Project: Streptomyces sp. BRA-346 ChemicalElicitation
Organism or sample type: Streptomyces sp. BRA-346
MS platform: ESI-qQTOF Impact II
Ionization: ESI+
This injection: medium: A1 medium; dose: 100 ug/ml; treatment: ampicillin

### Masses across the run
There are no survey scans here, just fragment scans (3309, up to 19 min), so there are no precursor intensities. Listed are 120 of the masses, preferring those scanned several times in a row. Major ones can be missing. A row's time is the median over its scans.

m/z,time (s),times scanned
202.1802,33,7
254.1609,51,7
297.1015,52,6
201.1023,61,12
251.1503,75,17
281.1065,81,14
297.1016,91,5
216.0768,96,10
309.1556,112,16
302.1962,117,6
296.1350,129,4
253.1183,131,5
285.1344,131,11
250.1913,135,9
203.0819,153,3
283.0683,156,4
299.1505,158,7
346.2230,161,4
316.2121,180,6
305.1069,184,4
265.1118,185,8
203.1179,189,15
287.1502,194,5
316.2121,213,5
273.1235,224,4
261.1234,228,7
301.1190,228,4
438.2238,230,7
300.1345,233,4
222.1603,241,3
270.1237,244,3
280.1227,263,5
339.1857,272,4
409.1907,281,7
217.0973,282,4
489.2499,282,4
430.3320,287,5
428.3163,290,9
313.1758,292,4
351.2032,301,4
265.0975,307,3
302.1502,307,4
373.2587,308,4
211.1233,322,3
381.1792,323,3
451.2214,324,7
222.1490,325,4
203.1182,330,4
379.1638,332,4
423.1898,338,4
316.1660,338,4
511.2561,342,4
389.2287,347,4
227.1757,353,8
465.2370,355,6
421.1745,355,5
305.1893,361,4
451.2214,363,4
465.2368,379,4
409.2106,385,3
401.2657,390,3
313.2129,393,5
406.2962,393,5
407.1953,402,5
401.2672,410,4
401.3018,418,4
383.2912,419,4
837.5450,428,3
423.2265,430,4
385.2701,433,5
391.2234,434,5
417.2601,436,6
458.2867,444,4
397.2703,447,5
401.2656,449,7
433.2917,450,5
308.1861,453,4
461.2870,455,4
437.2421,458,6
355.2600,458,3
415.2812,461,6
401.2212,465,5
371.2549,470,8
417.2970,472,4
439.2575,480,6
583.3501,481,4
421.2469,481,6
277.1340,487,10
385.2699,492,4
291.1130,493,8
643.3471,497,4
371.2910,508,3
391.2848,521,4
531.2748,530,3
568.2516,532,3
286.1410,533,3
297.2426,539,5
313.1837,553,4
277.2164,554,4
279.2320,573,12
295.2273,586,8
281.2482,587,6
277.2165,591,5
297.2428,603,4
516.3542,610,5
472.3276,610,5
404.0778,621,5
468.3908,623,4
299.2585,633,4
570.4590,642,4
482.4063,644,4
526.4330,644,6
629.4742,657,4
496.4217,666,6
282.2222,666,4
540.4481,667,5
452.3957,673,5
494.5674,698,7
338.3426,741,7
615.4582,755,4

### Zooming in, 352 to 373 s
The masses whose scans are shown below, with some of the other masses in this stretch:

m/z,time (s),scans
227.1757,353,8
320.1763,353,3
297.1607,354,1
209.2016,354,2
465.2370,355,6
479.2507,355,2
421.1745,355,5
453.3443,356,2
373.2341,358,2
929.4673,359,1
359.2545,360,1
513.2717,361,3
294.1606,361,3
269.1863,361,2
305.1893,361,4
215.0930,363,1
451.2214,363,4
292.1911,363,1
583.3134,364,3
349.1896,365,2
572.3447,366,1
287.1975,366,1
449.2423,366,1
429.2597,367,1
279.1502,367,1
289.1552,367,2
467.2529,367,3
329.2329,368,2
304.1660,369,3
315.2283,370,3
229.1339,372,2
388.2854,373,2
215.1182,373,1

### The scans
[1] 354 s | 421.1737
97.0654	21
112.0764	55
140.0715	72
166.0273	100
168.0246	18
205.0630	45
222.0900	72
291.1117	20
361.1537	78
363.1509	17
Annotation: Losses from the precursor: C2H4O2 to 361.1537. Low-mass fragments fit 140.0715 C7H10NO2+, 112.0764 C6H10NO+, 97.0654 C6H9O+.

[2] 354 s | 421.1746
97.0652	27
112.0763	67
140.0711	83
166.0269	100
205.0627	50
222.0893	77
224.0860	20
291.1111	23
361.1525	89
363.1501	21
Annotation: Low-mass fragments fit 112.0763 C6H10NO+.

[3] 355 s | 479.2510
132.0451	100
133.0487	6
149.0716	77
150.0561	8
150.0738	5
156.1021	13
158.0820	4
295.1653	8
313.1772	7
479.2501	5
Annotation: Candidate ion formulas, none certain: C23H35N4O7+, score 0.58. The first would be C23H34N4O7 as [M+H]+.

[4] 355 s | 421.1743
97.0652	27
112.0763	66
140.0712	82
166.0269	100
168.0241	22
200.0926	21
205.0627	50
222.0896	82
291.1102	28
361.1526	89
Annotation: Losses from the precursor: C2H4O2 to 361.1526. Low-mass fragments fit 112.0763 C6H10NO+.

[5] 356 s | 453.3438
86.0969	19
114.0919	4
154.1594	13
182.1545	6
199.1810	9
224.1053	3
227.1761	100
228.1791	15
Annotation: Ion formula C24H45N4O4+; adduct and structure open. Likely class: Carboxylic acids and derivatives.

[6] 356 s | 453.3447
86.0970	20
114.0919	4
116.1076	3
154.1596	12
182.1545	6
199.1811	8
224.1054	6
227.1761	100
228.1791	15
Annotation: Assigned ions: 227.1761 C12H23N2O2+, 86.0970 C5H12N+. Ion formula C24H45N4O4+; adduct and structure open. Likely class: Carboxylic acids and derivatives.

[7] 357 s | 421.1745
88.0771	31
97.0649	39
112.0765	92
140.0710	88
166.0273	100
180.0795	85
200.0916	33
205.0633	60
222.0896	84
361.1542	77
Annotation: Losses from the precursor: C2H4O2 to 361.1542. Low-mass fragments fit 112.0765 C6H10NO+.

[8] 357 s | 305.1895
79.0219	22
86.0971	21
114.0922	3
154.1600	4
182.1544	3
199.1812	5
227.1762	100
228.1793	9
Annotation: Candidate ion formulas, none certain: C14H29N2O3S+, score 0.51. The first would be C14H28N2O3S as [M+H]+. Under C14H29N2O3S+: peaks explained: 227.1762 C12H23N2O2+, 199.1812 C11H23N2O+, 154.1600 C10H20N+, 86.0971 C5H12N+, 79.0219 C2H7OS+.

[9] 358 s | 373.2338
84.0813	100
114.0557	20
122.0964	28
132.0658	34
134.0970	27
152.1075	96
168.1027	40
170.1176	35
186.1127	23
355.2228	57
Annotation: Assigned ions: 355.2228 C18H31N2O5+, 168.1027 C9H14NO2+, 152.1075 C9H14NO+, 84.0813 C5H10N+. C18H33N2O6+; most likely C18H32N2O6 as [M+H]+. No structure assigned. Likely class: Carboxylic acids and derivatives.

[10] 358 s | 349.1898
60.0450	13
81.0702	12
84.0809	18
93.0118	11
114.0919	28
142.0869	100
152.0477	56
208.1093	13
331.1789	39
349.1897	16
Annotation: Low-mass fragments fit 142.0869 C7H12NO2+, 114.0919 C6H12NO+, 84.0809 C5H10N+, 81.0702 C6H9+, 60.0450 C2H6NO+.

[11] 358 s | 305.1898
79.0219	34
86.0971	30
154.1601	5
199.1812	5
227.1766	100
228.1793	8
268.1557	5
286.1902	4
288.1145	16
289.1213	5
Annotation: Candidate ion formulas, none certain: C14H29N2O3S+, score 0.32. Low-mass fragments fit 86.0971 C5H12N+.

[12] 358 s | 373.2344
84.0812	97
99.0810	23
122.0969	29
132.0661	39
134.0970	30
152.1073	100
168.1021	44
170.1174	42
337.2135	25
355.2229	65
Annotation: Assigned product ions: 355.2229 C18H31N2O5+, 170.1174 C9H16NO2+, 168.1021 C9H14NO2+, 152.1073 C9H14NO+, 132.0661 C5H10NO3+, 84.0812 C5H10N+. C18H33N2O6+; most likely C18H32N2O6 as [M+H]+. No structure assigned. Likely class: Carboxylic acids and derivatives.

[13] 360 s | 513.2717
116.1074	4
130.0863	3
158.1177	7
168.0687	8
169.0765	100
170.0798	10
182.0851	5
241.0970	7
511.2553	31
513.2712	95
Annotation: Candidate ion formulas, none certain: C27H37N4O6+, score 0.10.

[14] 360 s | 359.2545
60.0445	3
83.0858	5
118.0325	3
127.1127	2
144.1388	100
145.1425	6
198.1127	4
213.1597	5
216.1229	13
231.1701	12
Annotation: Formula C18H34N2O5 ([M+H]+), rings plus double bonds: 3. No structure assigned.

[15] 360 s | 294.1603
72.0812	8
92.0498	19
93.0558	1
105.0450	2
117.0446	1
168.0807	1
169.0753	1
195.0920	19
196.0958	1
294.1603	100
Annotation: Peaks explained: 195.0920 C13H11N2+, 92.0498 C6H6N+, 72.0812 C4H10N+. Ion formula C18H20N3O+; adduct and structure open.

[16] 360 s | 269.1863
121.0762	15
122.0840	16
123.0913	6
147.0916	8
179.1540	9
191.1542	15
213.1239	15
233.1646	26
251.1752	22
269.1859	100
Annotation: C14H25N2O3+; most likely C14H24N2O3 as [M+H]+. No structure assigned. Likely class: Diazines.

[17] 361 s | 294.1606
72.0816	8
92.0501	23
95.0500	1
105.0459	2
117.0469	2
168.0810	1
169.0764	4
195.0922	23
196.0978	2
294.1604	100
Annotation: Fragments: 195.0922 C13H11N2+, 92.0501 C6H6N+, 72.0816 C4H10N+. Ion formula C18H20N3O+; adduct and structure open.

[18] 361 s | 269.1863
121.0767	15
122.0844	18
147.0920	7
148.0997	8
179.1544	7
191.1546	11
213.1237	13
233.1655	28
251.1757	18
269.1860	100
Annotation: Fragment formulas: 251.1757 C14H23N2O2+, 233.1655 C14H21N2O+. C14H25N2O3+; most likely C14H24N2O3 as [M+H]+. No structure assigned. Likely class: Diazines.

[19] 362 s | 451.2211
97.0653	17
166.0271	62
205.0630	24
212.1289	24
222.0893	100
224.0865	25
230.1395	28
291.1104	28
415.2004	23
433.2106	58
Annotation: Losses from the precursor: H2O to 433.2106, 2 H2O to 415.2004. Low-mass fragments fit 97.0653 C6H9O+.

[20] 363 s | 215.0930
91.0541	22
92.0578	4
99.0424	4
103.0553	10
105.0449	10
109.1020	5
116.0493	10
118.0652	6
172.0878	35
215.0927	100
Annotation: Best ion formula, uncertain: C11H11N4O+.

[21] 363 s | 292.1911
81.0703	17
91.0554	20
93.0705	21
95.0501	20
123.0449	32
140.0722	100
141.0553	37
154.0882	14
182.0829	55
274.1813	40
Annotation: Best ion formula, uncertain: C17H26NO3+.
Structure candidates for C17H25NO3 [M+H]+, most likely first:
CC=CC(C)=CC(C)C(=O)CCCC1CC(=O)NC(=O)C1 (in silico) (0.12)
something else (0.88)

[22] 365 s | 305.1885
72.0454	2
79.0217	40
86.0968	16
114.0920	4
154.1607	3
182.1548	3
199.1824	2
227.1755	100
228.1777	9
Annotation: Candidate ion formulas, none certain: C14H29N2O3S+, score 0.10. Low-mass fragments fit 86.0968 C5H12N+.

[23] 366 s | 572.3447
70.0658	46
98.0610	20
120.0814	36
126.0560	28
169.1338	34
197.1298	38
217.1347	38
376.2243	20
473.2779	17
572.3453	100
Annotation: Tentatively CC(C)CC(NC(=O)C(Cc1ccccc1)NC(=O)C1CCCN1C(=O)C1CCCN1C(=O)C(N)C(C)C)C(=O)O or a related isomer (C30H45N5O6, [M+H]+). Likely class: Polypeptides.

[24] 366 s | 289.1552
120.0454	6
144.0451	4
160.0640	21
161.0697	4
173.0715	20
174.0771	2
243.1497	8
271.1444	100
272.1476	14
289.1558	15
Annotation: Fragment formulas: 271.1444 C16H19N2O2+, 243.1497 C15H19N2O+, 173.0715 C10H9N2O+. C16H21N2O3+; most likely C16H20N2O3 as [M+H]+. No structure assigned. Likely class: Diazanaphthalenes.
Structure candidates for C16H20N2O3 [M+H]+, most likely first:
O=C(O)CCCCCCCc1nc(=O)c2ccccc2[nH]1 (in silico) (0.14)
something else (0.86)

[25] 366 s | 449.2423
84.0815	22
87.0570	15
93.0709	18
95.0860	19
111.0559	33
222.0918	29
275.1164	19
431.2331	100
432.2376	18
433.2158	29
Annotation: Candidate ion formulas, none certain: C27H33N2O4+, score 0.36. Losses from the precursor: H2O to 431.2331. Low-mass fragments fit 111.0559 C5H7N2O+, 95.0860 C7H11+, 93.0709 C7H9+, 84.0815 C5H10N+.

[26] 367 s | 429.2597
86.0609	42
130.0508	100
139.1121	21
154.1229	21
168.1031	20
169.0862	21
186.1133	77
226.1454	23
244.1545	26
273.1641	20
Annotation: Fragment formulas: 186.1133 C9H16NO3+, 130.0508 C5H8NO3+, 86.0609 C4H8NO+. Best ion formula, uncertain: C21H37N2O7+.

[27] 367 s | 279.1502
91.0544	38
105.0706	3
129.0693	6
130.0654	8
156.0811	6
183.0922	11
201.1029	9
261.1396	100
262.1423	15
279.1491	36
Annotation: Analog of Suronacrine (OC1CCCc2nc3ccccc3c(NCc3ccccc3)c21); mass difference -26.0157, -C2H2. (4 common, 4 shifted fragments) So [M+H]+ of C18H18N2O. The scaffold is a hypothesis.

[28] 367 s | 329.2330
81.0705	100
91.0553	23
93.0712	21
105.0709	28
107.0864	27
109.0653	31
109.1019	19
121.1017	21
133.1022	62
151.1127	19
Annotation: Ion formula C18H33O5+; adduct and structure open. Another ion of the same compound would help confirm this.

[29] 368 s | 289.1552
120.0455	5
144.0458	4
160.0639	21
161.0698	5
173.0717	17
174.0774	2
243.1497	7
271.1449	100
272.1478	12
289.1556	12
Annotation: C16H21N2O3+; most likely C16H20N2O3 as [M+H]+. No structure assigned. Likely class: Diazanaphthalenes.
Structure candidates for C16H20N2O3 [M+H]+, most likely first:
O=C(O)CCCCCCCc1nc(=O)c2ccccc2[nH]1 (in silico) (0.14)
something else (0.86)

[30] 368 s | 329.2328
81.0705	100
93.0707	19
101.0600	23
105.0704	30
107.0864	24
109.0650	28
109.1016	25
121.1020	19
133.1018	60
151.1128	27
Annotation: Ion formula C18H33O5+; adduct and structure open. Another ion of the same compound would help confirm this.

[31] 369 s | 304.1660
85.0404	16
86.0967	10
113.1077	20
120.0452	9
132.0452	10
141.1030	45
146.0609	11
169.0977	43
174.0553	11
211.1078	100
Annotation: C16H22N3O3+; most likely C16H21N3O3 as [M+H]+. No structure assigned. Likely class: Carboxylic acids and derivatives.
Structure candidates for C16H21N3O3 [M+H]+, most likely first:
CC(C)CC1NC(=O)C(CC(=O)Nc2ccccc2)NC1=O (in silico) (0.16)
something else (0.84)

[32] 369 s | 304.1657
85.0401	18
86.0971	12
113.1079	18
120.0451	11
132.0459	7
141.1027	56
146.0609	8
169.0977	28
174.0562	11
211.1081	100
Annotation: C16H22N3O3+; most likely C16H21N3O3 as [M+H]+. No structure assigned. Likely class: Carboxylic acids and derivatives.
Structure candidates for C16H21N3O3 [M+H]+, most likely first:
CC(C)CC1NC(=O)C(CC(=O)Nc2ccccc2)NC1=O (in silico) (0.16)
something else (0.84)

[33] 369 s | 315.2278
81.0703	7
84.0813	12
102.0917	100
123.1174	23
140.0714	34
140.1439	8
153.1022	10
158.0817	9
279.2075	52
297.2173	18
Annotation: C16H31N2O4+; most likely C16H30N2O4 as [M+H]+. No structure assigned. Likely class: Carboxylic acids and derivatives.

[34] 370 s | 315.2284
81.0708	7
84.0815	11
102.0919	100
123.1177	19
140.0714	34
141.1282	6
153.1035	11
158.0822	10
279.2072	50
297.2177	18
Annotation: Assigned ions: 297.2177 C16H29N2O3+, 279.2072 C16H27N2O2+, 153.1035 C8H13N2O+, 140.0714 C7H10NO2+, 123.1177 C9H15+, 102.0919 C5H12NO+. C16H31N2O4+; most likely C16H30N2O4 as [M+H]+. No structure assigned. Likely class: Carboxylic acids and derivatives.

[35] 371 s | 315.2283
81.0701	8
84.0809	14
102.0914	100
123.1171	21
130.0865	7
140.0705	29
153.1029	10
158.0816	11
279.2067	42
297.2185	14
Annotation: Assigned product ions: 279.2067 C16H27N2O2+, 102.0914 C5H12NO+. C16H31N2O4+; most likely C16H30N2O4 as [M+H]+. No structure assigned. Likely class: Carboxylic acids and derivatives.

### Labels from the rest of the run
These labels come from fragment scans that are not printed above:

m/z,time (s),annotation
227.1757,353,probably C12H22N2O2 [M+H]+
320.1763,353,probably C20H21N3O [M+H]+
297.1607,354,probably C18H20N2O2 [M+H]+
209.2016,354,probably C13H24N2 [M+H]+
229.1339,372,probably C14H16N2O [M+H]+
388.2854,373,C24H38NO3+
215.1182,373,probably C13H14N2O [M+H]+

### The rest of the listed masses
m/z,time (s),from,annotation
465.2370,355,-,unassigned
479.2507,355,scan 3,unassigned
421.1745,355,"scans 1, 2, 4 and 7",unassigned
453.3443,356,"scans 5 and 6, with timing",probably [2M+H]+ of the molecule that gives 227.1757 (C12H22N2O2)
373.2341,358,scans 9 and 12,probably C18H32N2O6 [M+H]+
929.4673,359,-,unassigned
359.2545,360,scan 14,probably C18H34N2O5 [M+H]+
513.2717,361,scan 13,unassigned
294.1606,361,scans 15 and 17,C18H20N3O+
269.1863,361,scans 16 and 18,probably C14H24N2O3 [M+H]+
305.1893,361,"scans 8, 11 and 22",unassigned
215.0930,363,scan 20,tentatively C11H11N4O+
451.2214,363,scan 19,unassigned
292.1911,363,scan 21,tentatively C17H26NO3+
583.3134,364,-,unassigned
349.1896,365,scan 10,unassigned
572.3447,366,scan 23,"tentatively CC(C)CC(NC(=O)C(Cc1ccccc1)NC(=O)C1CCCN1C(=O)C1CCCN1C(=O)C(N)C(C)C)C(=O)O or an isomer, C30H45N5O6 [M+H]+"
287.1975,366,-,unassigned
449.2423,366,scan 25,unassigned
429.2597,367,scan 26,tentatively C21H37N2O7+
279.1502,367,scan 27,probably C18H18N2O [M+H]+
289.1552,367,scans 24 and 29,probably C16H20N2O3 [M+H]+
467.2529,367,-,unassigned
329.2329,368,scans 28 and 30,probably C18H33O5+
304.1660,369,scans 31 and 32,probably C16H21N3O3 [M+H]+
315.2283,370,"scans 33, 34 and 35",probably C16H30N2O4 [M+H]+

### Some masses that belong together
- At 353 s, 2 masses probably come from one molecule, C12H22N2O2: 227.1757 [M+H]+ and 453.3443 [2M+H]+.